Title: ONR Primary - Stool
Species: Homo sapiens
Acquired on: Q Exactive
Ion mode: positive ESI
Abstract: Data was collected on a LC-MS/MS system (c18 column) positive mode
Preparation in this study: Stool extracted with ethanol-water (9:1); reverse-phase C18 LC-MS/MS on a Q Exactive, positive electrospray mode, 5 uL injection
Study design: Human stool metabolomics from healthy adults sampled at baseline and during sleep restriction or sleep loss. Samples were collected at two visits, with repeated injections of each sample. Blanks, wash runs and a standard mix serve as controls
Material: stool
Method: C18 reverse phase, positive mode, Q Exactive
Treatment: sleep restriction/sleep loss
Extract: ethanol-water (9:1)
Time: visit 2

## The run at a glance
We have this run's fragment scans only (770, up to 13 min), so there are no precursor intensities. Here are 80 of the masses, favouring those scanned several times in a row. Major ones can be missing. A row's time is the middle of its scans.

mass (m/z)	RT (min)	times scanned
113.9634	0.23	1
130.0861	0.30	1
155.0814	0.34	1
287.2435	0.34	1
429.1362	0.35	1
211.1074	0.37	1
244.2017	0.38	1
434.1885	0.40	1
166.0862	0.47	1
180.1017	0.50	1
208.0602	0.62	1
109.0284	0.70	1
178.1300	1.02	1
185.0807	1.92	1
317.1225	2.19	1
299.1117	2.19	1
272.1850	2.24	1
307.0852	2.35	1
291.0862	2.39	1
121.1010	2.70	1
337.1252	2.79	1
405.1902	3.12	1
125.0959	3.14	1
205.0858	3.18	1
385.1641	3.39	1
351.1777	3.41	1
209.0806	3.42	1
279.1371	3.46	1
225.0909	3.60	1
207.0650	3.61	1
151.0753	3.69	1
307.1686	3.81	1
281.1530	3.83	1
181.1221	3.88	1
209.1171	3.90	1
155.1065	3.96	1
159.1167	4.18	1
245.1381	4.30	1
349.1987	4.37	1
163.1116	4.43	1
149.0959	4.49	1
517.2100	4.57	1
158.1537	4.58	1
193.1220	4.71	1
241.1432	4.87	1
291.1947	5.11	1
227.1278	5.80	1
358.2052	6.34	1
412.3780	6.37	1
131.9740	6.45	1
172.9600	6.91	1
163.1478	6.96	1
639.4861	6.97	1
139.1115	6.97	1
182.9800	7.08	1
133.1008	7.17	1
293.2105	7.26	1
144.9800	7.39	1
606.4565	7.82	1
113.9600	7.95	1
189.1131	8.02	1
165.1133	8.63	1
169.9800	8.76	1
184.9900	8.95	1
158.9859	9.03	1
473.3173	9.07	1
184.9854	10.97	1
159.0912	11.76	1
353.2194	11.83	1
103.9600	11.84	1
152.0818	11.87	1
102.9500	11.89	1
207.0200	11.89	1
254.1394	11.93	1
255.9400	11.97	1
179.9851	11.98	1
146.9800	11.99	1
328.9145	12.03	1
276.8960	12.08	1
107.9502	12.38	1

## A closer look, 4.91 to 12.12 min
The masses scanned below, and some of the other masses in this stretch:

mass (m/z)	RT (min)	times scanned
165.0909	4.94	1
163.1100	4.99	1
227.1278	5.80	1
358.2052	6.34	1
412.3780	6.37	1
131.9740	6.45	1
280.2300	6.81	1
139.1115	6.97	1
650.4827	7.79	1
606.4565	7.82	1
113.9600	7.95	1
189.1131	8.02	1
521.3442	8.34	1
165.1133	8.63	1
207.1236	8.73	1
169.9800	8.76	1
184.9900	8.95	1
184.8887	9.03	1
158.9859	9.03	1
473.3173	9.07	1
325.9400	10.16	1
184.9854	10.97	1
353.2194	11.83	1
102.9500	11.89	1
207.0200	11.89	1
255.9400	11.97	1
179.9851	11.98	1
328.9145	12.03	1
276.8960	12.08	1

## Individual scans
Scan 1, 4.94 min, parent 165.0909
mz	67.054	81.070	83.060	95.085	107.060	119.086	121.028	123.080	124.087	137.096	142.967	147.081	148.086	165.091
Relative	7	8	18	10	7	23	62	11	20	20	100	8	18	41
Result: Ion formula C10H13O2+; adduct and structure open.

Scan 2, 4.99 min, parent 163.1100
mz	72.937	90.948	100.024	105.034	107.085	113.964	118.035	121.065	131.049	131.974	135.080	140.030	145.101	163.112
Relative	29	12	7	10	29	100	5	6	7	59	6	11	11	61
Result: Small ions: 145.101 C11H13+, 121.065 C8H9O+, 107.085 C8H11+. No confident formula. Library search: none.

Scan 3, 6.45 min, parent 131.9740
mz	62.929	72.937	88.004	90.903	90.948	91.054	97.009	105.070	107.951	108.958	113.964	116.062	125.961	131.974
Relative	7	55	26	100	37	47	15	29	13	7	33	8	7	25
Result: Neutral losses: H2O to 113.964. No confident formula. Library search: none.

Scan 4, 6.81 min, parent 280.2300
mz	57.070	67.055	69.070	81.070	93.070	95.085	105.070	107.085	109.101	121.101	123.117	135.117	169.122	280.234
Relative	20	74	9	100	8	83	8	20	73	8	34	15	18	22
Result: Small ions: 69.070 C5H9+, 67.055 C5H7+, 57.070 C4H9+. No confident formula. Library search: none.

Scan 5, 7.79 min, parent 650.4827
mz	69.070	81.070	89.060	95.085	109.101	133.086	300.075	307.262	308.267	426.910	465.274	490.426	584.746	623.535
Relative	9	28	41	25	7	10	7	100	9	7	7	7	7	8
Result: C34H68NO10+; most likely C34H64O10 as [M+NH4]+. No structure assigned. Estimated probability 0.89. Likely class: Fatty Acyls.
Ranked candidates for C34H64O10 [M+NH4]+: 0.19 CCCCCC=CCC=CCCCCCCCC(=O)OCCOCCOCCOCCOCCOCCOCCOCCO (in silico); 0.81 none of these
Peak assignments: 490.426 C31H56NO3+; 307.262 C20H35O2+; 109.101 C8H13+; 95.085 C7H11+; 81.070 C6H9+; 69.070 C5H9+

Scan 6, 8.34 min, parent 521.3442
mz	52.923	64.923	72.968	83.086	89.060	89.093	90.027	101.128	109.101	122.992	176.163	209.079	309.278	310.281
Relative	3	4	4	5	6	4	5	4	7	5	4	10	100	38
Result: Best ion formula, uncertain: C28H50NaO7+. This ion alone may not settle the call. Estimated probability 0.58.
Peak assignments: 309.278 C20H37O2+; 209.079 C9H14NaO4+; 109.101 C8H13+; 83.086 C6H11+

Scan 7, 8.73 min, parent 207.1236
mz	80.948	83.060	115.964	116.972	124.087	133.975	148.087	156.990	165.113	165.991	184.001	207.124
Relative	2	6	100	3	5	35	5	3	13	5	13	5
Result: Best ion formula, uncertain: C10H15N4O+. This ion alone may not settle the call. Much of the strong signal is not assigned to this ion.

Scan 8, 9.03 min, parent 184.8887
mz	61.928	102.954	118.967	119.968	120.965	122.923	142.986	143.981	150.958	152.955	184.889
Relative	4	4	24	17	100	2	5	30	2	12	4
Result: Likely inorganic or metal-containing ion. Estimated probability 0.80.

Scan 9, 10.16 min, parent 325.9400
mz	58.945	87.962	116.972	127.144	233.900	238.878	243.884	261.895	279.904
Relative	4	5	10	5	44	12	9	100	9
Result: Likely inorganic or metal-containing ion. Estimated probability 0.80.

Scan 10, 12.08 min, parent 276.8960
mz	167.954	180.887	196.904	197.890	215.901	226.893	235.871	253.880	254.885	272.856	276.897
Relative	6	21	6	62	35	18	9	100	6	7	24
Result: Likely inorganic or metal-containing ion. Estimated probability 0.80.

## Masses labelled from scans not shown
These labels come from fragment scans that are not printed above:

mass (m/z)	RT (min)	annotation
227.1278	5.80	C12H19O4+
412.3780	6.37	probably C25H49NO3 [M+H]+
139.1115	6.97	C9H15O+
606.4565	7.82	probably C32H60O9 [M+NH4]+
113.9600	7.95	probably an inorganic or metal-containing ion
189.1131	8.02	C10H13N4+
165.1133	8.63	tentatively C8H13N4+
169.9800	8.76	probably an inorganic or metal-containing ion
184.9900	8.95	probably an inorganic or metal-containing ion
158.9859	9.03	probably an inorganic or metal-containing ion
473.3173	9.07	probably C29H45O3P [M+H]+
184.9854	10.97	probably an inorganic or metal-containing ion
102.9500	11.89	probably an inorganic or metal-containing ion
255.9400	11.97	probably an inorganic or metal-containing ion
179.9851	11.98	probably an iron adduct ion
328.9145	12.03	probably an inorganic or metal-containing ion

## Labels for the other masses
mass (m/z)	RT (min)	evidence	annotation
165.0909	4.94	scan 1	probably C10H13O2+
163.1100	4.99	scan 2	unknown
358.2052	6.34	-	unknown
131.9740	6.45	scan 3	unknown
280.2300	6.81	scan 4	unknown
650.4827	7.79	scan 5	probably C34H64O10 [M+NH4]+
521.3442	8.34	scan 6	tentatively C28H50NaO7+
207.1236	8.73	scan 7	tentatively C10H15N4O+ (the spectrum may be mixed)
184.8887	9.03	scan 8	probably an inorganic or metal-containing ion
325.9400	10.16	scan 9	probably an inorganic or metal-containing ion
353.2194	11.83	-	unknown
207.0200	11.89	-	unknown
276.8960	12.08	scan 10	probably an inorganic or metal-containing ion